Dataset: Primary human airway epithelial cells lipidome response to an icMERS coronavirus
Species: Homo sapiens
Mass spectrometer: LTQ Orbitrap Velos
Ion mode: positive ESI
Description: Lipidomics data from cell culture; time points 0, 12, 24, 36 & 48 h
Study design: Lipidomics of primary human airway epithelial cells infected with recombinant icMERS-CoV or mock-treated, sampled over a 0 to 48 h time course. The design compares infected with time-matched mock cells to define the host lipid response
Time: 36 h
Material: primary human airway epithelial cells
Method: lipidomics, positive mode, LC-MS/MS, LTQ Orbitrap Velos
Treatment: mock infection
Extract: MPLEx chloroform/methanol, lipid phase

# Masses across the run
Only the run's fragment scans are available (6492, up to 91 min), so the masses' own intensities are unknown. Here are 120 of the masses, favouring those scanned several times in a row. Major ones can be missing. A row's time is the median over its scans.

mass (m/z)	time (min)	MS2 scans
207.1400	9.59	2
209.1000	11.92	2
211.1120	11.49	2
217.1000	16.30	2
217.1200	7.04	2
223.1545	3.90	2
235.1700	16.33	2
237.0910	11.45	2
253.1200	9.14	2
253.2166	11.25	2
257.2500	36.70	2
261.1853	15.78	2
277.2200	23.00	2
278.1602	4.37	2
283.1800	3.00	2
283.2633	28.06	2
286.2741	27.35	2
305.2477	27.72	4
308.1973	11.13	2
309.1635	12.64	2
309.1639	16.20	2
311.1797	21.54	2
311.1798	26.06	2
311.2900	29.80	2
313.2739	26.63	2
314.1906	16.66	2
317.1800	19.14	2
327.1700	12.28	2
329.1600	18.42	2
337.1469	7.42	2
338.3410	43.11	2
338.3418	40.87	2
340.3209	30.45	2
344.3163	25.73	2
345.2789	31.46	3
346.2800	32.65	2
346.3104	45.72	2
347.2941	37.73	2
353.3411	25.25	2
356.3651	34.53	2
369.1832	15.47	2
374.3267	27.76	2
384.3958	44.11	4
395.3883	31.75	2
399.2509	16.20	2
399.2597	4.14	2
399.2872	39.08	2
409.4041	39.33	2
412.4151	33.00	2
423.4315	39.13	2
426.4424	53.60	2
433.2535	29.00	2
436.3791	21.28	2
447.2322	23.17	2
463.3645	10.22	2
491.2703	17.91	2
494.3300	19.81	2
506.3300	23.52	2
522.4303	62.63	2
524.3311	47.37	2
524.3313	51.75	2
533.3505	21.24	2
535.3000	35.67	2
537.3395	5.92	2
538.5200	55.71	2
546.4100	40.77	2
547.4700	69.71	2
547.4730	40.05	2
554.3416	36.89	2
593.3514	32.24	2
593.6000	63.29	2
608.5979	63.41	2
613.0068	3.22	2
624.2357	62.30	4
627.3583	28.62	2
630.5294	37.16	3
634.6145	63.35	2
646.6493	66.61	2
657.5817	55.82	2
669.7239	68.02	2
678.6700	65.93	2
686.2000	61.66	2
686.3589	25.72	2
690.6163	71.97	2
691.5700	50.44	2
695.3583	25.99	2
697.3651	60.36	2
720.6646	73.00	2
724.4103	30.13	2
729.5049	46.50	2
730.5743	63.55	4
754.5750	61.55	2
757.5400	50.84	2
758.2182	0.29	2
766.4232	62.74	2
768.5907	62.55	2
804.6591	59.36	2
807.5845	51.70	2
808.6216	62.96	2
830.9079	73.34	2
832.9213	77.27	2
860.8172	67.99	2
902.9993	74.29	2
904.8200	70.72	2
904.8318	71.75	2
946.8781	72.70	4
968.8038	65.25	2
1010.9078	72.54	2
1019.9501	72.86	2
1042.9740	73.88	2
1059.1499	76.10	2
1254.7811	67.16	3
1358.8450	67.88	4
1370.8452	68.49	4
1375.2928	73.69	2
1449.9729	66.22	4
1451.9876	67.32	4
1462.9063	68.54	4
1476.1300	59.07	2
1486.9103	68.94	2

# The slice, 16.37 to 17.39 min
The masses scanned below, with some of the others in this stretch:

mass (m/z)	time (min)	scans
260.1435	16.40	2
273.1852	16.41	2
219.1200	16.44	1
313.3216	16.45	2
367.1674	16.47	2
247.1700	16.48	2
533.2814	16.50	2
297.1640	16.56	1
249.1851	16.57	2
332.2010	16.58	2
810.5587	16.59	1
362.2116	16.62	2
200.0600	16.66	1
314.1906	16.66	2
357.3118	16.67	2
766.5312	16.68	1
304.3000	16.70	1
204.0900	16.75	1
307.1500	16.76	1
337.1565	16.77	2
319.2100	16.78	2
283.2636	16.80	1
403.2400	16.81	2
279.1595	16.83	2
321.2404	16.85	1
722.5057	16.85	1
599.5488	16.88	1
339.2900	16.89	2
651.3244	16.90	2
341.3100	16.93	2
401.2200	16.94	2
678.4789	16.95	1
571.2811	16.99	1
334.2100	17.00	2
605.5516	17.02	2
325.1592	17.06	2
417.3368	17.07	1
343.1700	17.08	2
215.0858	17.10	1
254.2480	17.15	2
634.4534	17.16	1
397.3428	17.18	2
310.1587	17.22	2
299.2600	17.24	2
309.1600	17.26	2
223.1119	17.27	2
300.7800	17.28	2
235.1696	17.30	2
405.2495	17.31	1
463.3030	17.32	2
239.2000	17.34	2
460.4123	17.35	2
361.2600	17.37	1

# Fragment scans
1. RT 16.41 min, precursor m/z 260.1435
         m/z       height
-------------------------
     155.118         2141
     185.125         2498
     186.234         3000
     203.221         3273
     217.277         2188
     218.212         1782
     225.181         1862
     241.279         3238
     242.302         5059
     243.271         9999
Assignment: By mass alone: 155.118 C8H15N2O+. No confident formula. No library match.

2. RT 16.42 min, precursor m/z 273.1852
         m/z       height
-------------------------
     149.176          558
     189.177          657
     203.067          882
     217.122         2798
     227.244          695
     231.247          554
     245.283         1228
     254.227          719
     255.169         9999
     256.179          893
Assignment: Ion formula C18H25O2+; adduct and structure open. A better scan would help confirm this. Much of the strong signal is not assigned to this ion.

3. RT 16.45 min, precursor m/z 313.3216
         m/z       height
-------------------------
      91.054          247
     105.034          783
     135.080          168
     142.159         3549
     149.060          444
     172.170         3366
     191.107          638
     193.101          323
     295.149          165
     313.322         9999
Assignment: Likely formula C19H40N2O ([M+H]+, ion C19H41N2O+). Class: Carboxylic acids and derivatives.
Peak assignments: 313.322 = C19H41N2O+ (precursor); 172.170 = C10H22NO+ (C9H19N lost); 142.159 = C9H20N+ (C10H21NO lost); 91.054 = C7H7+
Possible structures for C19H40N2O [M+H]+ (probability): CCCCCCCCNCCC(=O)NCCCCCCCC (in silico), p=0.10; not listed, p=0.90

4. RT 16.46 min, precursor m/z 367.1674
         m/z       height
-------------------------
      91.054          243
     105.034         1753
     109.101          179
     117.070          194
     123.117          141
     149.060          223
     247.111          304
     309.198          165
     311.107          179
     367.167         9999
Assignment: Best ion formula, uncertain: C21H23N2O4+.
Peak assignments: 367.167 = C21H23N2O4+ (precursor); 247.111 = C18H15O+ (C3H8N2O3 lost); 149.060 = C9H9O2+; 123.117 = C9H15+; 117.070 = C9H9+; 109.101 = C8H13+; 105.034 = C7H5O+; 91.054 = C7H7+

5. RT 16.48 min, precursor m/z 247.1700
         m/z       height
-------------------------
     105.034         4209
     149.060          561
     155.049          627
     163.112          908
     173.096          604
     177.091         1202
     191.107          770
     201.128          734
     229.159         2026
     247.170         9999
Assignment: Likely formula C16H22O2 ([M+H]+, ion C16H23O2+).
Peak assignments: 247.170 = C16H23O2+ (precursor); 229.159 = C16H21O+ (H2O lost); 201.128 = C14H17O+ (C2H6O lost); 191.107 = C12H15O2+ (C4H8 lost); 177.091 = C11H13O2+ (C5H10 lost); 173.096 = C12H13O+ (C4H10O lost); 163.112 = C11H15O+ (C5H8O lost); 149.060 = C9H9O2+ (C7H14 lost); 105.034 = C7H5O+ (C9H18O lost)

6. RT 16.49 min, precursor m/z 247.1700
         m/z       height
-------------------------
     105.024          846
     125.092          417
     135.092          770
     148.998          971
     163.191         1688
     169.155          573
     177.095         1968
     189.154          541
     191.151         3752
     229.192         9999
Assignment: Ion formula C16H23O2+; adduct and structure open. A better scan would help confirm this. Much of the strong signal is not assigned to this ion.

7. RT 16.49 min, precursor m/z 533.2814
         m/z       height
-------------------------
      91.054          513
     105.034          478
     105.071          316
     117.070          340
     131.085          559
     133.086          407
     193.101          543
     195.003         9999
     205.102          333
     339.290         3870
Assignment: By mass alone: 131.085 C10H11+, 91.054 C7H7+. No confident formula. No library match.

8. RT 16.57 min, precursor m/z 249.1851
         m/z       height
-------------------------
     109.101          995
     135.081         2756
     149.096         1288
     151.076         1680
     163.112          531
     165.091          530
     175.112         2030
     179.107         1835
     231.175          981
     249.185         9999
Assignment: Likely formula C16H24O2 ([M+H]+, ion C16H25O2+).
Peak assignments: 249.185 = C16H25O2+ (precursor); 231.175 = C16H23O+ (H2O lost); 179.107 = C11H15O2+ (C5H10 lost); 175.112 = C12H15O+ (C4H10O lost); 165.091 = C10H13O2+ (C6H12 lost); 163.112 = C11H15O+ (C5H10O lost); 151.076 = C9H11O2+ (C7H14 lost); 149.096 = C10H13O+ (C6H12O lost); 135.081 = C9H11O+ (C7H14O lost); 109.101 = C8H13+ (C8H12O2 lost)

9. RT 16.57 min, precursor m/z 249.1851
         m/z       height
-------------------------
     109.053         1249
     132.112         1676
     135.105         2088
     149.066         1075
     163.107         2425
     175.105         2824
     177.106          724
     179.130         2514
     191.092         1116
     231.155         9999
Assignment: Ion formula C16H25O2+; adduct and structure open. A better scan would help confirm this. Much of the strong signal is not assigned to this ion.

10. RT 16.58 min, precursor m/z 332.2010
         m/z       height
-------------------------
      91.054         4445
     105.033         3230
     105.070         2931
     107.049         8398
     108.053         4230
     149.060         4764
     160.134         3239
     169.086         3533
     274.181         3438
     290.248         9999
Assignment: By mass alone: 160.134 C8H18NO2+, 107.049 C7H7O+, 105.070 C8H9+, 91.054 C7H7+. No confident formula. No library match.

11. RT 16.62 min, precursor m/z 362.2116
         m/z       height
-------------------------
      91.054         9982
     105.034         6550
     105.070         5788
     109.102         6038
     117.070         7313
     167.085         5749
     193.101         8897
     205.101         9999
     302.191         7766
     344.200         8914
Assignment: Ion formula C24H28NO2+; adduct and structure open.
Peak assignments: 344.200 = C24H26NO+ (H2O lost); 302.191 = C22H24N+ (C2H4O2 lost); 205.101 = C16H13+ (C8H15NO2 lost); 193.101 = C15H13+ (C9H15NO2 lost); 167.085 = C13H11+ (C11H17NO2 lost); 117.070 = C9H9+; 109.102 = C8H13+; 105.070 = C8H9+; 105.034 = C7H5O+; 91.054 = C7H7+

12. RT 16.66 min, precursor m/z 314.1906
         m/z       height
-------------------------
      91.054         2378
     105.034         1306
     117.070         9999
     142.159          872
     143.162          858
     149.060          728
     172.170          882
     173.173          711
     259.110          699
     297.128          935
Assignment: Best ion formula, uncertain: C23H24N+.
Peak assignments: 117.070 = C9H9+ (C14H15N lost); 91.054 = C7H7+

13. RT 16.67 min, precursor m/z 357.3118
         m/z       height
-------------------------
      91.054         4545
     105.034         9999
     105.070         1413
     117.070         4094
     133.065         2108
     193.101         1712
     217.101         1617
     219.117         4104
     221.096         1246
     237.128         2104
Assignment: By mass alone: 117.070 C9H9+, 105.070 C8H9+, 91.054 C7H7+. No confident formula. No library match.

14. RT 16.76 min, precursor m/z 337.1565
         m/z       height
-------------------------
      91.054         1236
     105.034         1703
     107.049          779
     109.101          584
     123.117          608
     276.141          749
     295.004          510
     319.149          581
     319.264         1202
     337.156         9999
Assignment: By mass alone: 123.117 C9H15+, 109.101 C8H13+, 107.049 C7H7O+, 91.054 C7H7+. No confident formula. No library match.

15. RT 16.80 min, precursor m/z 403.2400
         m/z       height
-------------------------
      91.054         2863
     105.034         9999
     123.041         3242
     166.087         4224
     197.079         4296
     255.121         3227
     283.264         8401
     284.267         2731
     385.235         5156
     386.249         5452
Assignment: By mass alone: 91.054 C7H7+. No confident formula. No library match.

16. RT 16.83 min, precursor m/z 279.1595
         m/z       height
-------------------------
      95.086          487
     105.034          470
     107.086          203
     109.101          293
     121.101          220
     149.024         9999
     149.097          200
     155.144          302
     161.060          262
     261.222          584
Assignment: Likely formula C16H22O4 ([M+H]+, ion C16H23O4+). Class: Benzene and substituted derivatives.
Peak assignments: 149.024 = C8H5O3+ (C8H18O lost); 105.034 = C7H5O+ (C9H18O3 lost); 95.086 = C7H11+ (C9H12O4 lost)

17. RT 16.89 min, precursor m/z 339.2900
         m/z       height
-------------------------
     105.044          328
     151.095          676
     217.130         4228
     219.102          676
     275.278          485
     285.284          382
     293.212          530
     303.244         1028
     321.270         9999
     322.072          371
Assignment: Best ion formula, uncertain: C21H39O3+. A better scan would help confirm this. Much of the strong signal is not assigned to this ion.

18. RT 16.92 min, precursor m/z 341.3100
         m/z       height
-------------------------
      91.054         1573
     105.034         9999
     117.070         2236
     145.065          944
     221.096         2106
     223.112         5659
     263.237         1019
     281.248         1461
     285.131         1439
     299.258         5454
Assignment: By mass alone: 117.070 C9H9+, 91.054 C7H7+. No confident formula. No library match.

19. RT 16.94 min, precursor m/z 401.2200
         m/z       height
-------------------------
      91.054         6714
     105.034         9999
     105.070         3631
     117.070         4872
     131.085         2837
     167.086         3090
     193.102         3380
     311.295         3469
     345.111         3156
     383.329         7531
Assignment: By mass alone: 131.085 C10H11+, 117.070 C9H9+, 105.070 C8H9+, 91.054 C7H7+. No confident formula. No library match.

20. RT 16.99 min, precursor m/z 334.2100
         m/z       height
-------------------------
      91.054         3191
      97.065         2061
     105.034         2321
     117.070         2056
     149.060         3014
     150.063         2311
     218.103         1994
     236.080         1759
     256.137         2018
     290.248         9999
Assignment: By mass alone: 117.070 C9H9+, 91.054 C7H7+. No confident formula. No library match.

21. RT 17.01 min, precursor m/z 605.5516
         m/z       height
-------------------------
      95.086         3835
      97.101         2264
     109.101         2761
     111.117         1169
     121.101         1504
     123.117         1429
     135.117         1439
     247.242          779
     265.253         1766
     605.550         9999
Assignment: Likely formula C39H74O5 ([M+H-H2O]+, ion C39H73O4+). Class: Glycerolipids.
Peak assignments: 605.550 = C39H73O4+ (precursor); 265.253 = C18H33O+; 247.242 = C18H31+; 135.117 = C10H15+; 123.117 = C9H15+; 121.101 = C9H13+; 111.117 = C8H15+; 109.101 = C8H13+; 97.101 = C7H13+; 95.086 = C7H11+

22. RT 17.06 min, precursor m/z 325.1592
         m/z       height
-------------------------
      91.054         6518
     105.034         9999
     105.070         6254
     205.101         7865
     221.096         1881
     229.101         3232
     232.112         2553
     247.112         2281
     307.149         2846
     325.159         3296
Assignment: Ion formula C24H21O+; adduct and structure open.
Peak assignments: 325.159 = C24H21O+ (precursor); 307.149 = C24H19+ (H2O lost); 247.112 = C18H15O+ (C6H6 lost); 229.101 = C18H13+ (C6H8O lost); 221.096 = C16H13O+ (C8H8 lost); 205.101 = C16H13+ (C8H8O lost); 105.070 = C8H9+; 105.034 = C7H5O+; 91.054 = C7H7+

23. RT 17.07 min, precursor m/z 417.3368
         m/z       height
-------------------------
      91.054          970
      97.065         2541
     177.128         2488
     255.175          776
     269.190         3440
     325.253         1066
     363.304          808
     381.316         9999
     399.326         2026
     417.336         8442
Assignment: Ion formula C27H45O3+; adduct and structure open. Class: Steroids and steroid derivatives.
Peak assignments: 417.336 = C27H45O3+ (precursor); 399.326 = C27H43O2+ (H2O lost); 381.316 = C27H41O+ (2 H2O lost); 363.304 = C27H39+ (3 H2O lost); 177.128 = C12H17O+; 97.065 = C6H9O+; 91.054 = C7H7+

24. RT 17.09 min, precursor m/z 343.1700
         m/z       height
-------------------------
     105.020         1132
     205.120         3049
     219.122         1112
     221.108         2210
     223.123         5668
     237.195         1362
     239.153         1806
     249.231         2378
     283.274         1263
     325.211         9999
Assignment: Best ion formula, uncertain: C24H23O2+. A better scan would help confirm this. Much of the strong signal is not assigned to this ion.

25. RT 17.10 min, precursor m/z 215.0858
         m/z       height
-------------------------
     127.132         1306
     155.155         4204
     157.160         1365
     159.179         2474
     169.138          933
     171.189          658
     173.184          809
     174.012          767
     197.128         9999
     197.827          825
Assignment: No confident formula. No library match.

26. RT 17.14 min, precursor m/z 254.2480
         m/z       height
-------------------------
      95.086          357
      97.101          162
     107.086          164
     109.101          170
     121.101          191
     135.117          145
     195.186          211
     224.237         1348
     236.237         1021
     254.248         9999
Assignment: Ion formula C16H32NO+; adduct and structure open.
Peak assignments: 254.248 = C16H32NO+ (precursor); 236.237 = C16H30N+ (H2O lost); 224.237 = C15H30N+ (CH2O lost); 135.117 = C10H15+; 121.101 = C9H13+; 109.101 = C8H13+ (C8H19NO lost); 107.086 = C8H11+; 97.101 = C7H13+ (C9H19NO lost); 95.086 = C7H11+ (C9H21NO lost)

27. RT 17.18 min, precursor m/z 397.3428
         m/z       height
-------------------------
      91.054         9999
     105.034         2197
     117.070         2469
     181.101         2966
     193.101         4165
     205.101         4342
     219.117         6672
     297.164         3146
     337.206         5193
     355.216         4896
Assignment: By mass alone: 117.070 C9H9+, 91.054 C7H7+. No confident formula. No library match.

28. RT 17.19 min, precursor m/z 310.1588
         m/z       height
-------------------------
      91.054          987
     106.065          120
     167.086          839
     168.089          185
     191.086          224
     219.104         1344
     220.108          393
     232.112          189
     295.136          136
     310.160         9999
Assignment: Likely formula C23H19N ([M+H]+, ion C23H20N+).
Peak assignments: 310.160 = C23H20N+ (precursor); 295.136 = C22H17N+•; 232.112 = C17H14N+ (C6H6 lost); 219.104 = C16H13N+•; 191.086 = C15H11+ (C8H9N lost); 167.086 = C13H11+ (C10H9N lost); 106.065 = C7H8N+; 91.054 = C7H7+

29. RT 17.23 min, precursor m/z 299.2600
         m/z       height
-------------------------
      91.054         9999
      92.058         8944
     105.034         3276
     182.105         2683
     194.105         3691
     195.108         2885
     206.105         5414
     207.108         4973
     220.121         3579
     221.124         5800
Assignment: By mass alone: 91.054 C7H7+. No confident formula. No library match.

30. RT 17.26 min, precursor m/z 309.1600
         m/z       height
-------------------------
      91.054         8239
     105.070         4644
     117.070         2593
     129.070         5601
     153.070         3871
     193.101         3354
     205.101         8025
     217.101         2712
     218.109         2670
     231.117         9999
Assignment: By mass alone: 129.070 C10H9+, 117.070 C9H9+, 105.070 C8H9+, 91.054 C7H7+. No confident formula. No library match.

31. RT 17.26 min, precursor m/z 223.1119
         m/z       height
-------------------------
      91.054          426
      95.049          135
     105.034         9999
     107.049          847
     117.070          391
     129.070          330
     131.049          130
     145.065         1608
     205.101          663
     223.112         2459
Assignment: Likely formula C16H14O ([M+H]+, ion C16H15O+).
Peak assignments: 223.112 = C16H15O+ (precursor); 205.101 = C16H13+ (H2O lost); 145.065 = C10H9O+ (C6H6 lost); 107.049 = C7H7O+ (C9H8 lost); 105.034 = C7H5O+ (C9H10 lost); 91.054 = C7H7+ (C9H8O lost)

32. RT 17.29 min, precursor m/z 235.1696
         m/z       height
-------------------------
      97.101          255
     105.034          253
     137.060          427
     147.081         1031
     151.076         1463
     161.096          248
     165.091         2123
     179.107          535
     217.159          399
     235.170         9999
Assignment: Likely formula C15H22O2 ([M+H]+, ion C15H23O2+). Class: Organooxygen compounds.
Peak assignments: 235.170 = C15H23O2+ (precursor); 217.159 = C15H21O+ (H2O lost); 179.107 = C11H15O2+ (C4H8 lost); 165.091 = C10H13O2+ (C5H10 lost); 161.096 = C11H13O+ (C4H10O lost); 151.076 = C9H11O2+ (C6H12 lost); 147.081 = C10H11O+ (C5H12O lost); 137.060 = C8H9O2+ (C7H14 lost); 105.034 = C7H5O+ (C8H18O lost); 97.101 = C7H13+ (C8H10O2 lost)

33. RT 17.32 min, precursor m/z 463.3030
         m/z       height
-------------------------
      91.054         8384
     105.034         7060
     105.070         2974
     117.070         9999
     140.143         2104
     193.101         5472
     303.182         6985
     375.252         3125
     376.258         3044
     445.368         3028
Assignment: By mass alone: 140.143 C9H18N+, 117.070 C9H9+, 105.070 C8H9+, 91.054 C7H7+. No confident formula. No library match.

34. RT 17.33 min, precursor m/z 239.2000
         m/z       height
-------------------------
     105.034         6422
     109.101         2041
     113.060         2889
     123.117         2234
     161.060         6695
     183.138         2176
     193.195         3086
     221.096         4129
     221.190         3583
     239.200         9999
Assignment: Best ion formula, uncertain: C15H27O2+.
Peak assignments: 239.200 = C15H27O2+ (precursor); 221.190 = C15H25O+ (H2O lost); 193.195 = C14H25+ (CH2O2 lost); 183.138 = C11H19O2+ (C4H8 lost); 123.117 = C9H15+ (C6H12O2 lost); 113.060 = C6H9O2+ (C9H18 lost); 109.101 = C8H13+ (C7H14O2 lost)

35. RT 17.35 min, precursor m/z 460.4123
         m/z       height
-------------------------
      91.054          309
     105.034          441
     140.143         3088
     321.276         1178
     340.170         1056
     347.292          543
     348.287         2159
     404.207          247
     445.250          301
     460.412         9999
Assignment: By mass alone: 140.143 C9H18N+, 91.054 C7H7+. No confident formula. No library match.

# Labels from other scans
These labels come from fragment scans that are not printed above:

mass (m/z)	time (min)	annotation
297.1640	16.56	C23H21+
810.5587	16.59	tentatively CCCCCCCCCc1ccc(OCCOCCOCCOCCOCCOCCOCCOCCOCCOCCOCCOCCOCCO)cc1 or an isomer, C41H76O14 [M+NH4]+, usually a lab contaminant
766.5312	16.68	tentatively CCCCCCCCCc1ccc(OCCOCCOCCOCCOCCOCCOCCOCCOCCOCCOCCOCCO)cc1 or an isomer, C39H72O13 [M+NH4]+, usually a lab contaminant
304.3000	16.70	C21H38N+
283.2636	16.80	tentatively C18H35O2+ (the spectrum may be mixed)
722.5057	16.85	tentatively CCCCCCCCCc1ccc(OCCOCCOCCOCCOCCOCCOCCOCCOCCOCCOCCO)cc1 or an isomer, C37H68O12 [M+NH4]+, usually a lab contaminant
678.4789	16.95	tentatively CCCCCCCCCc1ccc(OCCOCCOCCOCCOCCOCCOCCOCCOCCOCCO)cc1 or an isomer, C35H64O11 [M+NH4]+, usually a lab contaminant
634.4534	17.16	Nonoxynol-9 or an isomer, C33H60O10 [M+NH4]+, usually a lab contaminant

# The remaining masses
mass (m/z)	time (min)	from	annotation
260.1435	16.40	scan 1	unassigned
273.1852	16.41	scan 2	probably C18H25O2+ (the spectrum may be mixed)
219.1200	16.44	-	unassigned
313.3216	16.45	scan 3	probably C19H40N2O [M+H]+
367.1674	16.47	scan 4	tentatively C21H23N2O4+
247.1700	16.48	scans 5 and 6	probably C16H22O2 [M+H]+
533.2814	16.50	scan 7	unassigned
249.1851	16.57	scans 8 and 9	probably C16H24O2 [M+H]+
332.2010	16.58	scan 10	unassigned
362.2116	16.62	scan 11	C24H28NO2+
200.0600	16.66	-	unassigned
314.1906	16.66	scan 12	tentatively C23H24N+
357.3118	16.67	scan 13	unassigned
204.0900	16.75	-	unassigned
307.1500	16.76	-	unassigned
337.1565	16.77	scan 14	unassigned
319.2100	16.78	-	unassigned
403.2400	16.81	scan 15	unassigned
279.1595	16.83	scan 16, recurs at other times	probably C16H22O4 [M+H]+ (perhaps background, or a peak's tail)
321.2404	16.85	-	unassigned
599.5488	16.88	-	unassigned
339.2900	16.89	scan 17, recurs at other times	tentatively C21H39O3+ (the spectrum may be mixed) (perhaps background, or a peak's tail)
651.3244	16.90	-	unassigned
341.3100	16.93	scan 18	unassigned
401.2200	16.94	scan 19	unassigned
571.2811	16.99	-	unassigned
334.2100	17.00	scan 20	unassigned
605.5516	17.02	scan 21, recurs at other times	probably C39H74O5 [M+H-H2O]+ (perhaps background, or a peak's tail)
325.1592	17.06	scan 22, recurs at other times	C24H21O+ (perhaps background, or a peak's tail)
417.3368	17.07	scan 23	C27H45O3+
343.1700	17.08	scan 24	tentatively C24H23O2+ (the spectrum may be mixed)
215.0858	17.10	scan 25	unassigned
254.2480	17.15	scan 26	C16H32NO+
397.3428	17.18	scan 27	unassigned
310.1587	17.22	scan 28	probably C23H19N [M+H]+
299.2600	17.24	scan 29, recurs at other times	unassigned (perhaps background, or a peak's tail)
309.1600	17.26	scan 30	unassigned
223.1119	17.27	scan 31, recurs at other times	probably C16H14O [M+H]+ (perhaps background, or a peak's tail)
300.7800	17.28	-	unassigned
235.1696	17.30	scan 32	probably C15H22O2 [M+H]+
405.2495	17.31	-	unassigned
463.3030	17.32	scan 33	unassigned
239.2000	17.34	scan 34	tentatively C15H27O2+
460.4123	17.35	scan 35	unassigned
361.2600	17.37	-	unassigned